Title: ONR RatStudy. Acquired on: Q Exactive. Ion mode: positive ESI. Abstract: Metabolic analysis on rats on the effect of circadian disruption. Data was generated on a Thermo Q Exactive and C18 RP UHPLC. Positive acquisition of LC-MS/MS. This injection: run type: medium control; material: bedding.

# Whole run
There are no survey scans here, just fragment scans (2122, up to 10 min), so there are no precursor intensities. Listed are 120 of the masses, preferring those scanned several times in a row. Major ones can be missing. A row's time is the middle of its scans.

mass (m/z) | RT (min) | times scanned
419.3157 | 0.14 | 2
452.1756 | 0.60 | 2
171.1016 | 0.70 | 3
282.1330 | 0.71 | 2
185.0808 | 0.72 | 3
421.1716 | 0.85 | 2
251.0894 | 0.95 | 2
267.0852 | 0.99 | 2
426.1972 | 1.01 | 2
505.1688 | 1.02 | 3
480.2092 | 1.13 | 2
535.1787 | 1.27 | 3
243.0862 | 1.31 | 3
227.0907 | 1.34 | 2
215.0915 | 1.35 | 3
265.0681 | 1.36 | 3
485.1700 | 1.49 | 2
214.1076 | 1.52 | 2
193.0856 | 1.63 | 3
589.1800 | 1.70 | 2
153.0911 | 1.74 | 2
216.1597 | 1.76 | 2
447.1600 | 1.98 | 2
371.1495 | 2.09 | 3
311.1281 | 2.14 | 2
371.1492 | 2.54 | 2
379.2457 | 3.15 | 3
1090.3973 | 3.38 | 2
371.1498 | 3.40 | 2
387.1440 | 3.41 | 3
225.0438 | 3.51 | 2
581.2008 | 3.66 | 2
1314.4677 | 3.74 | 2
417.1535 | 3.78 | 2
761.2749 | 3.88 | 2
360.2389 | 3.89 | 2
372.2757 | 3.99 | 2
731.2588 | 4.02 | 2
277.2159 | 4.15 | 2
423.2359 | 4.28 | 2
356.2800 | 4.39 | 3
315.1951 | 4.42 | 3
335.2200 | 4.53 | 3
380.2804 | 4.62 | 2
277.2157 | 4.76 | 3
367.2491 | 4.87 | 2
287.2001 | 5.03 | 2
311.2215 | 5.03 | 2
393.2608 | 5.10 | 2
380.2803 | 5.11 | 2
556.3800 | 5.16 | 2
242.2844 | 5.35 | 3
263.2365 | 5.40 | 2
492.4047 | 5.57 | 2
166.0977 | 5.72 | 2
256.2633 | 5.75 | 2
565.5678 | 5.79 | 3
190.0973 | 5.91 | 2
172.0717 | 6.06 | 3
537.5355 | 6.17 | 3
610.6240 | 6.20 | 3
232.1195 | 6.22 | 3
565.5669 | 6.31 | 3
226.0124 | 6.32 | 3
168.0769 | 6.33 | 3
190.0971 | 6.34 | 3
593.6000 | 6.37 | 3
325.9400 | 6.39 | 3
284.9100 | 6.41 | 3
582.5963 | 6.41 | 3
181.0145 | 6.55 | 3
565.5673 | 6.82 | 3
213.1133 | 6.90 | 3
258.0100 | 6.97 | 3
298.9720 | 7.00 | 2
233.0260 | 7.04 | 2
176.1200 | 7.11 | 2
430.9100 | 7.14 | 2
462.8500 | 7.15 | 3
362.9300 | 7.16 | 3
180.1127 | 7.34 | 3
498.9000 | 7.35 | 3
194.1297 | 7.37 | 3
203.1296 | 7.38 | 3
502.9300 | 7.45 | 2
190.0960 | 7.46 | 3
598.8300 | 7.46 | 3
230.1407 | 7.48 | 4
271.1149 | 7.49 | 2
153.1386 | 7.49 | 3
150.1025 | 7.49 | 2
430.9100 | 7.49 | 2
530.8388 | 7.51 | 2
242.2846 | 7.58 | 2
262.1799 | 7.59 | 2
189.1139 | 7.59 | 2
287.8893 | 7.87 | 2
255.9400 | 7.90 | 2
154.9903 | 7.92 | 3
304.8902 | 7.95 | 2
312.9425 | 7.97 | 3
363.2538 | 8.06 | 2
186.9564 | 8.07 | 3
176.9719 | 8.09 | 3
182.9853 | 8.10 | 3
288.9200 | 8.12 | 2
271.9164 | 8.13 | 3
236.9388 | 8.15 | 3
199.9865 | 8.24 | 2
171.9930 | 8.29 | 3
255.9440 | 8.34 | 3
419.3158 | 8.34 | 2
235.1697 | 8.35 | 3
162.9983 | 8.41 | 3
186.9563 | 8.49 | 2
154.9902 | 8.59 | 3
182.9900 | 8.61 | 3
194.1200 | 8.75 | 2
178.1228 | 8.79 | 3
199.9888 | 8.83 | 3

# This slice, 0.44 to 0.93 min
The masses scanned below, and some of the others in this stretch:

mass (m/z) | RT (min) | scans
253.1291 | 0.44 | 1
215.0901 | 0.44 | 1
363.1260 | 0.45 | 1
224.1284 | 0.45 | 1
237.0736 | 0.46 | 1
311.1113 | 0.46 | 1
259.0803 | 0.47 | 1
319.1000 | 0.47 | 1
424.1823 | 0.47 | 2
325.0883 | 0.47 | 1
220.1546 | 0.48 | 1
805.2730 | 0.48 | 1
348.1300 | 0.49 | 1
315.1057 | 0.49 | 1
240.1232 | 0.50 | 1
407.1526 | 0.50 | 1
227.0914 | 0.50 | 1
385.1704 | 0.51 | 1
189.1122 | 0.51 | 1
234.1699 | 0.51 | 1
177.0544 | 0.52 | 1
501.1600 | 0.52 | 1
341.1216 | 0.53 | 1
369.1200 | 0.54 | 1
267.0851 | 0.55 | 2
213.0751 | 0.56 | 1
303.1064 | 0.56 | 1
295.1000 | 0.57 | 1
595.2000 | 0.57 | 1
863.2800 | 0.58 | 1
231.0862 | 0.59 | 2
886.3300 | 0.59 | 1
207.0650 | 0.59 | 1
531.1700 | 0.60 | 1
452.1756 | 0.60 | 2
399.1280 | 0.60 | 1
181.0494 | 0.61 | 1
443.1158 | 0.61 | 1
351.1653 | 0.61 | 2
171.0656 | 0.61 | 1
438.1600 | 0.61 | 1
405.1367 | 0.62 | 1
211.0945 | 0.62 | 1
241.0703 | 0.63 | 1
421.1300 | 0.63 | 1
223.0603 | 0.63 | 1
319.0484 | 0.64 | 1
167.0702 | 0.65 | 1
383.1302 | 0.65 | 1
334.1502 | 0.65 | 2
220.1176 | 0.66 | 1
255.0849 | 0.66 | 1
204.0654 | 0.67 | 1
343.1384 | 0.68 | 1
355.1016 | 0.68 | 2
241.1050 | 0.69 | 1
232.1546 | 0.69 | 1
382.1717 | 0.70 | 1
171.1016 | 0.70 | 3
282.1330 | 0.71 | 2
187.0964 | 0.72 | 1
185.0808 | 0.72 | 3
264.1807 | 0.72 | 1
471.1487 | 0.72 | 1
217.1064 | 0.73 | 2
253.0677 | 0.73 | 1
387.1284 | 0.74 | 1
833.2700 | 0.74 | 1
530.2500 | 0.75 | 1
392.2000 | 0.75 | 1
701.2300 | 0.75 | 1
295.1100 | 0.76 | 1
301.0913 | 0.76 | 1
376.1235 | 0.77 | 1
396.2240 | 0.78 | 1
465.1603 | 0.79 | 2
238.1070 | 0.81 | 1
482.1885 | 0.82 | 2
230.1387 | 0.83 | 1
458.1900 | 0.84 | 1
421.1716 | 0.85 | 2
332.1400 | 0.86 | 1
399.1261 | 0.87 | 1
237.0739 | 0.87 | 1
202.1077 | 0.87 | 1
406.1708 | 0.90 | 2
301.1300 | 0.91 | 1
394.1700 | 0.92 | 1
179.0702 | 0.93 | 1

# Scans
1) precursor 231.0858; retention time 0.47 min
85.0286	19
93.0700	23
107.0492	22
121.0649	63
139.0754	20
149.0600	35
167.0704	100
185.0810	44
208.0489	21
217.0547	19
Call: Ion formula probably C10H15O6+. This spectrum alone may not be enough to confirm it.
Peaks:
  185.0810: C9H13O4+ (loss of CH2O2)
  167.0704: C9H11O3+ (loss of CH2O2 + H2O)
  149.0600: C9H9O2+
  139.0754: C8H11O2+ (loss of C2H4O4)
  121.0649: C8H9O+
  107.0492: C7H7O+
  93.0700: C7H9+
  85.0286: C4H5O2+

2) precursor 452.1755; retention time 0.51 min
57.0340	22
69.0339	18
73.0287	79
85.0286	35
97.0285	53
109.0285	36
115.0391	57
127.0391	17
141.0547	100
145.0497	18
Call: C18H30NO12+; most likely C18H26O12 as [M+NH4]+. No structure assigned. Class: Organooxygen compounds.
Peaks:
  145.0497: C6H9O4+
  141.0547: C7H9O3+
  127.0391: C6H7O3+
  115.0391: C5H7O3+
  109.0285: C6H5O2+
  97.0285: C5H5O2+
  85.0286: C4H5O2+
  73.0287: C3H5O2+
  69.0339: C4H5O+
  57.0340: C3H5O+

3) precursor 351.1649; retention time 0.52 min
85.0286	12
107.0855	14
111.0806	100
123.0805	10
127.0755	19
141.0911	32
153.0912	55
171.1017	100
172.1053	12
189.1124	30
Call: C15H27O9+; most likely C15H26O9 as [M+H]+. No structure assigned.
Peaks:
  189.1124: C9H17O4+
  171.1017: C9H15O3+
  153.0912: C9H13O2+
  141.0911: C8H13O2+
  127.0755: C7H11O2+
  123.0805: C8H11O+
  111.0806: C7H11O+
  107.0855: C8H11+
  85.0286: C4H5O2+

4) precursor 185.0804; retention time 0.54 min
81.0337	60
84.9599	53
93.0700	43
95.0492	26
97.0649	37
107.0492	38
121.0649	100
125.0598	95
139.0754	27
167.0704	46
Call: The ion is C9H13O4+.
Peaks:
  167.0704: C9H11O3+ (loss of H2O)
  139.0754: C8H11O2+ (loss of CH2O2)
  125.0598: C7H9O2+ (loss of C2H4O2)
  121.0649: C8H9O+ (loss of CH2O2 + H2O)
  107.0492: C7H7O+ (loss of C2H6O3)
  97.0649: C6H9O+ (loss of C3H4O3)
  95.0492: C6H7O+ (loss of C3H6O3)
  93.0700: C7H9+ (loss of C2H4O4)
  81.0337: C5H5O+

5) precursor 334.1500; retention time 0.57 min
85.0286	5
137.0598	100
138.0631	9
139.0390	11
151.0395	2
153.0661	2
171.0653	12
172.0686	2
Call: Likely 2-Hydroxy-4-(2-hydroxyethyl)phenyl-beta-D-glucopyranoside, OCCc1ccc(OC2OC(CO)C(O)C(O)C2O)c(O)c1 or a close isomer (C14H20O8, [M+NH4]+).
Ranked candidates for C14H20O8 [M+NH4]+:
  0.11 2-Hydroxy-4-(2-hydroxyethyl)phenyl-beta-D-glucopyranoside, OCCc1ccc(OC2OC(CO)C(O)C(O)C2O)c(O)c1
  0.08 Hydroxytyrosol 1-O-glucoside, OCC1OC(OCCc2ccc(O)c(O)c2)C(O)C(O)C1O
  0.05 Cimidahurinine, OCCc1ccc(O)c(OC2OC(CO)C(O)C(O)C2O)c1
  0.76 not listed
Peaks:
  171.0653: C8H11O4+
  139.0390: C7H7O3+
  137.0598: C8H9O2+
  85.0286: C4H5O2+

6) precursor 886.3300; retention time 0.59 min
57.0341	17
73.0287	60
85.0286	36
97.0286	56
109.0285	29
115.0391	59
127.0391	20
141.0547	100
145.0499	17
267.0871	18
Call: Small ions: 115.0391 C5H7O3+, 85.0286 C4H5O2+, 73.0287 C3H5O2+, 57.0341 C3H5O+. Formula: undetermined. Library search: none.

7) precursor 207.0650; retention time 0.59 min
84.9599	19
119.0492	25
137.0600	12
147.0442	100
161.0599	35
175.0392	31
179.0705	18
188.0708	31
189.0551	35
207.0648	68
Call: The ion is C11H11O4+.
Peaks:
  207.0648: C11H11O4+ (precursor)
  189.0551: C11H9O3+ (loss of H2O)
  179.0705: C10H11O3+ (loss of CO)
  175.0392: C10H7O3+ (loss of CH4O)
  161.0599: C10H9O2+ (loss of CH2O2)
  147.0442: C9H7O2+ (loss of C2H4O2)
  137.0600: C8H9O2+ (loss of C3H2O2)
  119.0492: C8H7O+ (loss of C3H4O3)

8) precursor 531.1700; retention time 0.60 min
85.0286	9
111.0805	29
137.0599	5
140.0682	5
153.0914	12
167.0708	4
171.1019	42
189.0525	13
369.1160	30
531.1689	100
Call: C21H32NaO14+; most likely C21H32O14 as [M+Na]+. No structure assigned.
Peaks:
  531.1689: C21H32NaO14+ (precursor)
  369.1160: C15H22NaO9+
  189.0525: C9H10NaO3+
  171.1019: C9H15O3+
  167.0708: C9H11O3+
  153.0914: C9H13O2+
  137.0599: C8H9O2+
  111.0805: C7H11O+
  85.0286: C4H5O2+

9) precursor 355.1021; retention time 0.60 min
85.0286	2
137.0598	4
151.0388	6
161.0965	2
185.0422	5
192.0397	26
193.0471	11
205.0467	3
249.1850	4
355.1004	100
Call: Ion formula probably C16H19O9+.

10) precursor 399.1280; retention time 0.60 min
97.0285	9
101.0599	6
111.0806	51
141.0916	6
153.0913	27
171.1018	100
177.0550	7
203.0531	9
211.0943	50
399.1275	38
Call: Small ions: 141.0916 C8H13O2+. Tentative formulas, best first: C12H24N4O9P+, score 0.17. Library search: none.

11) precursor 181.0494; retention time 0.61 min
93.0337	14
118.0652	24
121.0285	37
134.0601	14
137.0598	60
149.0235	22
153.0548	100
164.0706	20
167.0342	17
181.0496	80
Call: Level 4: C9H9O4+.
Peaks:
  181.0496: C9H9O4+ (precursor)
  167.0342: C8H7O4+ (loss of CH2)
  153.0548: C8H9O3+ (loss of CO)
  149.0235: C8H5O3+ (loss of CH4O)
  137.0598: C8H9O2+ (loss of CO2)
  121.0285: C7H5O2+ (loss of C2H4O2)
  93.0337: C6H5O+ (loss of C3H4O3)

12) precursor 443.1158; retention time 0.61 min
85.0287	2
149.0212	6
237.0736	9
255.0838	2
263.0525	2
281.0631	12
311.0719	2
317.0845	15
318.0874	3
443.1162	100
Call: C17H24NaO12+; most likely C17H24O12 as [M+Na]+. No structure assigned.
Peaks:
  443.1162: C17H24NaO12+ (precursor)
  317.0845: C11H18NaO9+
  281.0631: C11H14NaO7+
  263.0525: C11H12NaO6+
  255.0838: C10H16NaO6+
  237.0736: C10H14NaO5+
  149.0212: C6H6NaO3+
  85.0287: C4H5O2+

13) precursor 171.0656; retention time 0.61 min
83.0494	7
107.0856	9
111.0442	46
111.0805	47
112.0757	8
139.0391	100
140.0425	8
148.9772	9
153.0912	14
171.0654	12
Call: C8H11O4+; most likely C8H10O4 as [M+H]+. No structure assigned.
Peaks:
  171.0654: C8H11O4+ (precursor)
  139.0391: C7H7O3+ (loss of CH4O)
  111.0442: C6H7O2+ (loss of C2H4O2)
  83.0494: C5H7O+ (loss of C3H4O3)

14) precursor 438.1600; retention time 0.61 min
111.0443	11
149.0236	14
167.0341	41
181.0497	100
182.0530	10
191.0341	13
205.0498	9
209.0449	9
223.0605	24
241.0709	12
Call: Comes out with scan 12, and the two masses fit one molecule, C17H24O12, as [M+Na]+ there and [M+NH4]+ here. The ion is then C17H28NO12+.
Ranked candidates for C17H24O12 [M+NH4]+:
  0.14 COC(=O)C1=COC(OC2OC(CO)C(O)C(O)C2O)C(=CCO)C1CC(=O)O
  0.11 COC(=O)C1=COC(OC2OC(CO)C(O)C(O)C2O)C(C2CO2)C1CC(=O)O
  0.05 COC(=O)C1=COC(OC2OC(CO)C(O)C(O)C2O)C(=CCO)C1C(=O)OC
  0.70 not listed
Peaks:
  241.0709: C11H13O6+
  223.0605: C11H11O5+
  209.0449: C10H9O5+
  205.0498: C11H9O4+
  191.0341: C10H7O4+
  181.0497: C9H9O4+
  167.0341: C8H7O4+
  149.0236: C8H5O3+
  111.0443: C6H7O2+

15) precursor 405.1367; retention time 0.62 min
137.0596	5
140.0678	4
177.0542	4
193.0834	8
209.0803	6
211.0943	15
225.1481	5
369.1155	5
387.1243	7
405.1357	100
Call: Precursor loses 2 H2O to 369.1155. Tentative formulas, best first: C15H26NaO11+, score 0.70. If right, neutral C15H26O11, [M+Na]+. Under C15H26NaO11+: assigned ions: 387.1243 C15H24NaO10+, 225.1481 C13H21O3+, 211.0943 C9H16NaO4+, 209.0803 C11H13O4+, 193.0834 C9H14NaO3+, 177.0542 C10H9O3+, 137.0596 C8H9O2+. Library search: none.

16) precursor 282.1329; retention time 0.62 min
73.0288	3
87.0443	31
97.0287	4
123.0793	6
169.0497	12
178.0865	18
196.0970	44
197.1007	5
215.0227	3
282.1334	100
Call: C14H20NO5+; most likely C14H19NO5 as [M+H]+. No structure assigned.
Ranked candidates for C14H19NO5 [M+H]+:
  0.52 Sanfetrinem, COC1CCCC2C1=C(C(=O)O)N1C(=O)C(C(C)O)C21
  0.08 COC1CCC2C(=C(C(=O)O)N3C(=O)C(C(C)O)C23)C1
  0.40 not listed
Peaks:
  282.1334: C14H20NO5+ (precursor)
  196.0970: C10H14NO3+ (loss of C4H6O2)
  178.0865: C10H12NO2+
  169.0497: C8H9O4+
  97.0287: C5H5O2+
  87.0443: C4H7O2+
  73.0288: C3H5O2+

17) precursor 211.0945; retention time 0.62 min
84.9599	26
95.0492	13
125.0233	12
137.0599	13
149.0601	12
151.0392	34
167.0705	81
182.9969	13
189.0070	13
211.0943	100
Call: Ion formula probably C9H16NaO4+. Another ion of the same compound would help confirm this.

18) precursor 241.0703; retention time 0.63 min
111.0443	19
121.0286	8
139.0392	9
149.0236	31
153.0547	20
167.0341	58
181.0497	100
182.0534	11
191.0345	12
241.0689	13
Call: C11H13O6+; most likely C11H12O6 as [M+H]+. No structure assigned.
Peaks:
  241.0689: C11H13O6+ (precursor)
  191.0345: C10H7O4+
  181.0497: C9H9O4+ (loss of C2H4O2)
  167.0341: C8H7O4+ (loss of C3H6O2)
  153.0547: C8H9O3+ (loss of C3H4O3)
  149.0236: C8H5O3+ (loss of C3H8O3)
  139.0392: C7H7O3+
  121.0286: C7H5O2+
  111.0443: C6H7O2+

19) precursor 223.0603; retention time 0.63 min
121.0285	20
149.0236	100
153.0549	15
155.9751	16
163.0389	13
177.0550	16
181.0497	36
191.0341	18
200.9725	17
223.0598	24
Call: Comes out with scan 18, and the two masses fit one molecule, C11H12O6, as [M+H]+ there and [M+H-H2O]+ here. That would make the ion C11H11O5+.
Peaks:
  223.0598: C11H11O5+ (precursor)
  191.0341: C10H7O4+ (loss of CH4O)
  181.0497: C9H9O4+ (loss of C2H2O)
  177.0550: C10H9O3+ (loss of CH2O2)
  163.0389: C9H7O3+ (loss of C2H4O2)
  153.0549: C8H9O3+ (loss of C3H2O2)
  149.0236: C8H5O3+ (loss of C3H6O2)
  121.0285: C7H5O2+

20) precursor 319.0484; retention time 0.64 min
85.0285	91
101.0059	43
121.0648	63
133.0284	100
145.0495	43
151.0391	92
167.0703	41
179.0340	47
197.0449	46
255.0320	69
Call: Ion formula probably C12H15O8S+.
Peaks:
  255.0320: C11H11O5S+ (loss of CH2O2 + H2O)
  197.0449: C9H9O5+
  179.0340: C9H7O4+
  167.0703: C9H11O3+
  151.0391: C8H7O3+
  145.0495: C6H9O4+
  133.0284: C8H5O2+
  121.0648: C8H9O+
  101.0059: C4H5OS+
  85.0285: C4H5O2+

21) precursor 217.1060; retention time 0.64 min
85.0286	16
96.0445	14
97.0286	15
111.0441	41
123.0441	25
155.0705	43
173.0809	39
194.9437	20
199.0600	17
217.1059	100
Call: Ion formula probably C9H14N4NaO+.

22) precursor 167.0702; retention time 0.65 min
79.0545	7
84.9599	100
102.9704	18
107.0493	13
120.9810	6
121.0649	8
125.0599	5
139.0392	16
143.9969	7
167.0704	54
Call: The ion is C9H11O3+. Another ion of the same compound would help confirm this. Some main peaks are unassigned, so the spectrum may be mixed.

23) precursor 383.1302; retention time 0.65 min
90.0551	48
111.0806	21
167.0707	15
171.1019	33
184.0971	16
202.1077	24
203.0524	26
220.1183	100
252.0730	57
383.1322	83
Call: Small ions: 90.0551 C3H8NO2+. Formula: undetermined. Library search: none.

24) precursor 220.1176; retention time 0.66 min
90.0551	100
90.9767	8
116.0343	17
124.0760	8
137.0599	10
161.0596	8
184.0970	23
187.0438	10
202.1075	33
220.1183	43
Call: Formula C9H17NO5, ion [M+H]+. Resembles pantothenic acid (CC(C)(CO)C(O)C(=O)NCCC(=O)O) but not peak for peak; possibly an isomer.
Peaks:
  220.1183: C9H18NO5+ (precursor)
  202.1075: C9H16NO4+ (loss of H2O)
  184.0970: C9H14NO3+ (loss of 2 H2O)
  124.0760: C7H10NO+
  116.0343: C4H6NO3+
  90.0551: C3H8NO2+

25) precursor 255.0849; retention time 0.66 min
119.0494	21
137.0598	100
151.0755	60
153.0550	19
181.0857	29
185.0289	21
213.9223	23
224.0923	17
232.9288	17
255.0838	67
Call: Ion formula probably C10H16NaO6+. Another ion of the same compound would help confirm this.
Peaks:
  255.0838: C10H16NaO6+ (precursor)
  181.0857: C10H13O3+
  153.0550: C8H9O3+
  151.0755: C9H11O2+
  137.0598: C8H9O2+
  119.0494: C8H7O+

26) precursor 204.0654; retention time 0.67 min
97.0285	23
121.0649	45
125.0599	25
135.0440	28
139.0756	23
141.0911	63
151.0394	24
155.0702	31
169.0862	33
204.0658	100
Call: Formula: undetermined. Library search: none.

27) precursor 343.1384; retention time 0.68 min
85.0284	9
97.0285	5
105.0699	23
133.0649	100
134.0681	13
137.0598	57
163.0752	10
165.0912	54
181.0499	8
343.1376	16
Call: The ion is C16H23O8+.
Peaks:
  343.1376: C16H23O8+ (precursor)
  181.0499: C9H9O4+
  165.0912: C10H13O2+
  163.0752: C10H11O2+
  137.0598: C8H9O2+
  133.0649: C9H9O+
  105.0699: C8H9+
  97.0285: C5H5O2+
  85.0284: C4H5O2+

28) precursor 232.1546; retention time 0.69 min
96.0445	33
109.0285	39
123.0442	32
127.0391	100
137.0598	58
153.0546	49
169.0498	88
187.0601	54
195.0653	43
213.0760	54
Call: Ion formula probably C11H22NO4+. Some main peaks are unassigned, so the spectrum may be mixed.

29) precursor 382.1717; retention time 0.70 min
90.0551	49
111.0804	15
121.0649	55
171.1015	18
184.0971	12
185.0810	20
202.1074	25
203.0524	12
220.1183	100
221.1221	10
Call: Ion formula probably C15H28NO10+. This scan alone may not settle the call.
Peaks:
  220.1183: C9H18NO5+
  202.1074: C9H16NO4+
  185.0810: C9H13O4+
  184.0971: C9H14NO3+
  171.1015: C9H15O3+
  121.0649: C8H9O+
  111.0804: C7H11O+

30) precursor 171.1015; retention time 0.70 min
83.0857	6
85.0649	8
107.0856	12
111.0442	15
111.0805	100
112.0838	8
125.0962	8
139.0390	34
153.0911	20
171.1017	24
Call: The ion is C9H15O3+.
Peaks:
  171.1017: C9H15O3+ (precursor)
  153.0911: C9H13O2+ (loss of H2O)
  125.0962: C8H13O+ (loss of CH2O2)
  111.0805: C7H11O+ (loss of C2H4O2)
  111.0442: C6H7O2+ (loss of C3H8O)
  107.0856: C8H11+ (loss of CH2O2 + H2O)
  85.0649: C5H9O+ (loss of C4H6O2)
  83.0857: C6H11+ (loss of C3H4O3)

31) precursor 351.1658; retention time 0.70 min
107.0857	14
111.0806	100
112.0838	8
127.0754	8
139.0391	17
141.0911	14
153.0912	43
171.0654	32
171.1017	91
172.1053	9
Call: C15H27O9+; most likely C15H26O9 as [M+H]+. No structure assigned.
Peaks:
  171.1017: C9H15O3+
  171.0654: C8H11O4+
  153.0912: C9H13O2+
  141.0911: C8H13O2+
  139.0391: C7H7O3+
  127.0754: C7H11O2+
  111.0806: C7H11O+
  107.0857: C8H11+

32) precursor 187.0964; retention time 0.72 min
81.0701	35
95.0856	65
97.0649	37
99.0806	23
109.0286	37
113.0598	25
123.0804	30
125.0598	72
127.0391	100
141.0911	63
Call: The ion is C9H15O4+.
Peaks:
  141.0911: C8H13O2+ (loss of CH2O2)
  127.0391: C6H7O3+ (loss of C3H8O)
  125.0598: C7H9O2+ (loss of C2H6O2)
  123.0804: C8H11O+ (loss of CH2O2 + H2O)
  113.0598: C6H9O2+ (loss of C3H6O2)
  109.0286: C6H5O2+
  99.0806: C6H11O+ (loss of C3H4O3)
  97.0649: C6H9O+ (loss of C3H6O3)
  95.0856: C7H11+ (loss of C2H4O4)
  81.0701: C6H9+

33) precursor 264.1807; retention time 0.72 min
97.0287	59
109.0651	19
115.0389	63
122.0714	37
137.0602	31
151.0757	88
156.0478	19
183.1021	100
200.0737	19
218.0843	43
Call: Ion formula probably C12H26NO5+.
Peaks:
  183.1021: C10H15O3+
  151.0757: C9H11O2+
  137.0602: C8H9O2+
  115.0389: C5H7O3+
  109.0651: C7H9O+
  97.0287: C5H5O2+

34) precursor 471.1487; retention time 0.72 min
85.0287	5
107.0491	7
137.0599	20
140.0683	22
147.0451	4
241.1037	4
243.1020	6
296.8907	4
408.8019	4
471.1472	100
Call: Precursor loses C12H20O10 to 147.0451. Small ions: 85.0287 C4H5O2+. Formula: undetermined. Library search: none.

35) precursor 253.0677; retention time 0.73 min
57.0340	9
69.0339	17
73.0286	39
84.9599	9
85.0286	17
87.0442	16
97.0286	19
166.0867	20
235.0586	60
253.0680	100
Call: Ion formula probably C10H14NaO6+.
Peaks:
  253.0680: C10H14NaO6+ (precursor)
  235.0586: C10H12NaO5+ (loss of H2O)
  97.0286: C5H5O2+
  87.0442: C4H7O2+
  85.0286: C4H5O2+
  73.0286: C3H5O2+
  69.0339: C4H5O+
  57.0340: C3H5O+

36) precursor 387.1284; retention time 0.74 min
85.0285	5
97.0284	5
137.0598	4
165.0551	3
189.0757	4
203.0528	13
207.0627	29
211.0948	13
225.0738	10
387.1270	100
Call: Small ions: 85.0285 C4H5O2+. Formula: undetermined. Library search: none.

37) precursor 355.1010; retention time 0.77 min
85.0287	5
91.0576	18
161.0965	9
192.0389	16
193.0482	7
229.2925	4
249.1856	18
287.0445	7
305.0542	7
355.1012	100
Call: Ion formula probably C14H20NaO9+. This scan alone may not settle the call.

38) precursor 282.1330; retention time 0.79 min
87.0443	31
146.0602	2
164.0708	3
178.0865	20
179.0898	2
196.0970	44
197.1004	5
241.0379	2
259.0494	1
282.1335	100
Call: [M+H]+ of C14H19NO5; best candidate, uncertain: Sanfetrinem, COC1CCCC2C1=C(C(=O)O)N1C(=O)C(C(C)O)C21.
Ranked candidates for C14H19NO5 [M+H]+:
  0.52 Sanfetrinem, COC1CCCC2C1=C(C(=O)O)N1C(=O)C(C(C)O)C21
  0.08 COC1CCC2C(=C(C(=O)O)N3C(=O)C(C(C)O)C23)C1
  0.40 not listed
Peaks:
  282.1335: C14H20NO5+ (precursor)
  196.0970: C10H14NO3+ (loss of C4H6O2)
  178.0865: C10H12NO2+
  164.0708: C9H10NO2+
  146.0602: C9H8NO+
  87.0443: C4H7O2+

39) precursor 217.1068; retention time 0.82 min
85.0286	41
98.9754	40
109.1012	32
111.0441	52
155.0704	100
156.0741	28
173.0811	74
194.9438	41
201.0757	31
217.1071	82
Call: Ion formula probably C10H17O5+.
Peaks:
  217.1071: C10H17O5+ (precursor)
  201.0757: C9H13O5+ (loss of CH4)
  173.0811: C8H13O4+ (loss of C2H4O)
  155.0704: C8H11O3+ (loss of C2H6O2)
  111.0441: C6H7O2+
  109.1012: C8H13+
  85.0286: C4H5O2+

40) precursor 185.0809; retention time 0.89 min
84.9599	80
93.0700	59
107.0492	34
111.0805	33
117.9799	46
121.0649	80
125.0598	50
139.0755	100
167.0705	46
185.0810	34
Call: C9H13O4+; most likely C9H12O4 as [M+H]+. No structure assigned.
Peaks:
  185.0810: C9H13O4+ (precursor)
  167.0705: C9H11O3+ (loss of H2O)
  139.0755: C8H11O2+ (loss of CH2O2)
  125.0598: C7H9O2+ (loss of C2H4O2)
  121.0649: C8H9O+ (loss of CH2O2 + H2O)
  111.0805: C7H11O+ (loss of C2H2O3)
  107.0492: C7H7O+ (loss of C2H6O3)
  93.0700: C7H9+ (loss of C2H4O4)

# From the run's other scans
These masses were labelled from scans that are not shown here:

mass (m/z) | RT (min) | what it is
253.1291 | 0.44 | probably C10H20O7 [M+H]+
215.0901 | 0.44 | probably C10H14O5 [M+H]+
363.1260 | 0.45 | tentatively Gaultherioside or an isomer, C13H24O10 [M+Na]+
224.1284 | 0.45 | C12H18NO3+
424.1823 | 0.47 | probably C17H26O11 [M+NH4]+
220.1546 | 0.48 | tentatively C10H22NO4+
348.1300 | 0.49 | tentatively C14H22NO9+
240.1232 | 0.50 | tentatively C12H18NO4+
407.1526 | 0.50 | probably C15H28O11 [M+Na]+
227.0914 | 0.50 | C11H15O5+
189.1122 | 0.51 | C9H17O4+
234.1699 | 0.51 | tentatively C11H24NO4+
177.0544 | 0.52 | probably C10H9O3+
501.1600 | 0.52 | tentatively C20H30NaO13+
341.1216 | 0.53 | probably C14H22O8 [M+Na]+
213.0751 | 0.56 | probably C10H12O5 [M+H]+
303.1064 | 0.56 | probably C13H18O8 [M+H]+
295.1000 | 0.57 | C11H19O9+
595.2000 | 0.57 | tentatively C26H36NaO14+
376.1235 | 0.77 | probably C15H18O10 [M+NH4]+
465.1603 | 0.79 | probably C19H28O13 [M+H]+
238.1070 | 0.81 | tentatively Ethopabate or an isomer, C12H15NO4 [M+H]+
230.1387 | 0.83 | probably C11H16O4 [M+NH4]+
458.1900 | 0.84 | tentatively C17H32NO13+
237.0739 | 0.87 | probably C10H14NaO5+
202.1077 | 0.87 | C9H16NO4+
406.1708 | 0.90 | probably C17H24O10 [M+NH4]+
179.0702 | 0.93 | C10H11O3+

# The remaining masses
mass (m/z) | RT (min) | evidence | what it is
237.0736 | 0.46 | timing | probably [M+Na]+ of the molecule that gives 215.0901 (C10H14O5)
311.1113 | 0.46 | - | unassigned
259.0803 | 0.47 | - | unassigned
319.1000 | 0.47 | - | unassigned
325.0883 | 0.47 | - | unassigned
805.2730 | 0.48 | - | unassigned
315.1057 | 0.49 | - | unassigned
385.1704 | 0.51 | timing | probably [M+H]+ of the molecule that gives 407.1526 (C15H28O11)
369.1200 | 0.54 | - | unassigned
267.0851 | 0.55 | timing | probably [M+H-2H2O]+ of the molecule that gives 303.1064 (C13H18O8)
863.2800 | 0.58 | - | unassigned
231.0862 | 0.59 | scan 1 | tentatively C10H15O6+
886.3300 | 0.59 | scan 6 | unassigned
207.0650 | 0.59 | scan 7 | C11H11O4+
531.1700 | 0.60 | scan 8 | probably C21H32O14 [M+Na]+
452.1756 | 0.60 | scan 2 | probably C18H26O12 [M+NH4]+
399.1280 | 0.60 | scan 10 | unassigned
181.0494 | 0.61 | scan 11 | C9H9O4+
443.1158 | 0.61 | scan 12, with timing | probably [M+Na]+ of the molecule that gives 438.1600 (C17H24O12)
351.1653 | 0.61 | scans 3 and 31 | probably C15H26O9 [M+H]+
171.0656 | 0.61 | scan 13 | probably C8H10O4 [M+H]+
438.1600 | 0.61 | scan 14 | probably C17H24O12 [M+NH4]+
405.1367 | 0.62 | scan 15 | unassigned
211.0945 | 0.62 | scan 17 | tentatively C9H16NaO4+
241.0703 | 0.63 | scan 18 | probably C11H12O6 [M+H]+
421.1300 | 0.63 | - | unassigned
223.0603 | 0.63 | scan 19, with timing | probably [M+H-H2O]+ of the molecule that gives 241.0703 (C11H12O6)
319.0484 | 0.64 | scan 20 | tentatively C12H15O8S+
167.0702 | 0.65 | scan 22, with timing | probably [M+H-H2O]+ of the molecule that gives 185.0808 (C9H12O4)
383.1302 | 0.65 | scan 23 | unassigned
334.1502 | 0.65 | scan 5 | likely 2-Hydroxy-4-(2-hydroxyethyl)phenyl-beta-D-glucopyranoside or an isomer, C14H20O8 [M+NH4]+
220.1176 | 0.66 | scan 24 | tentatively pantothenic acid or an isomer, C9H17NO5 [M+H]+
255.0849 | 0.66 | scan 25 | tentatively C10H16NaO6+
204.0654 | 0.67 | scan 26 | unassigned
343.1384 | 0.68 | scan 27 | C16H23O8+
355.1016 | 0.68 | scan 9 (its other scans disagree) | tentatively C16H19O9+
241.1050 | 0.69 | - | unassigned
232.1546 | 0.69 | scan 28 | tentatively C11H22NO4+ (the spectrum may be mixed)
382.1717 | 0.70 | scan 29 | tentatively C15H28NO10+
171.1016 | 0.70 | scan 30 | C9H15O3+
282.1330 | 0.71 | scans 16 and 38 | tentatively Sanfetrinem, C14H19NO5 [M+H]+
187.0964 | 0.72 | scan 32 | C9H15O4+
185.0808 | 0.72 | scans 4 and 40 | probably C9H12O4 [M+H]+
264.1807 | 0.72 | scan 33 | tentatively C12H26NO5+
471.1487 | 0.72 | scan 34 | unassigned
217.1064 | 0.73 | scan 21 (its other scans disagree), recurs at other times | tentatively C9H14N4NaO+ (perhaps background, or a peak's tail)
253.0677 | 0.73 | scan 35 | tentatively C10H14NaO6+
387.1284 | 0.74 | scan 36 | unassigned
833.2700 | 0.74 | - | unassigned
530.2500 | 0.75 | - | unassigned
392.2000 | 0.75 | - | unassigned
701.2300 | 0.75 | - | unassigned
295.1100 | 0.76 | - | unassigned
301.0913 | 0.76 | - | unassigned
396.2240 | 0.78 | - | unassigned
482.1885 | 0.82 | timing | probably [M+NH4]+ of the molecule that gives 465.1603 (C19H28O13)
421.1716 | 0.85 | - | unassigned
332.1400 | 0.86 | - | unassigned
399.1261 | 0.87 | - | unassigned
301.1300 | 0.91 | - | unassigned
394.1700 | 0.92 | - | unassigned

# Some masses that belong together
- At 0.44 min, 2 masses probably come from one molecule, C10H14O5: 215.0901 [M+H]+ and 237.0736 [M+Na]+.
- At 0.50 min, 2 masses probably come from one molecule, C15H28O11: 407.1526 [M+Na]+ and 385.1704 [M+H]+.
- At 0.56 min, 2 masses probably come from one molecule, C13H18O8: 303.1064 [M+H]+ and 267.0851 [M+H-2H2O]+.
- At 0.61 min, 2 masses probably come from one molecule, C17H24O12: 438.1600 [M+NH4]+ and 443.1158 [M+Na]+.
- At 0.63 min, 2 masses probably come from one molecule, C11H12O6: 241.0703 [M+H]+ and 223.0603 [M+H-H2O]+.
- At 0.72 min, 2 masses probably come from one molecule, C9H12O4: 185.0808 [M+H]+ and 167.0702 [M+H-H2O]+.
- At 0.79 min, 2 masses probably come from one molecule, C19H28O13: 465.1603 [M+H]+ and 482.1885 [M+NH4]+.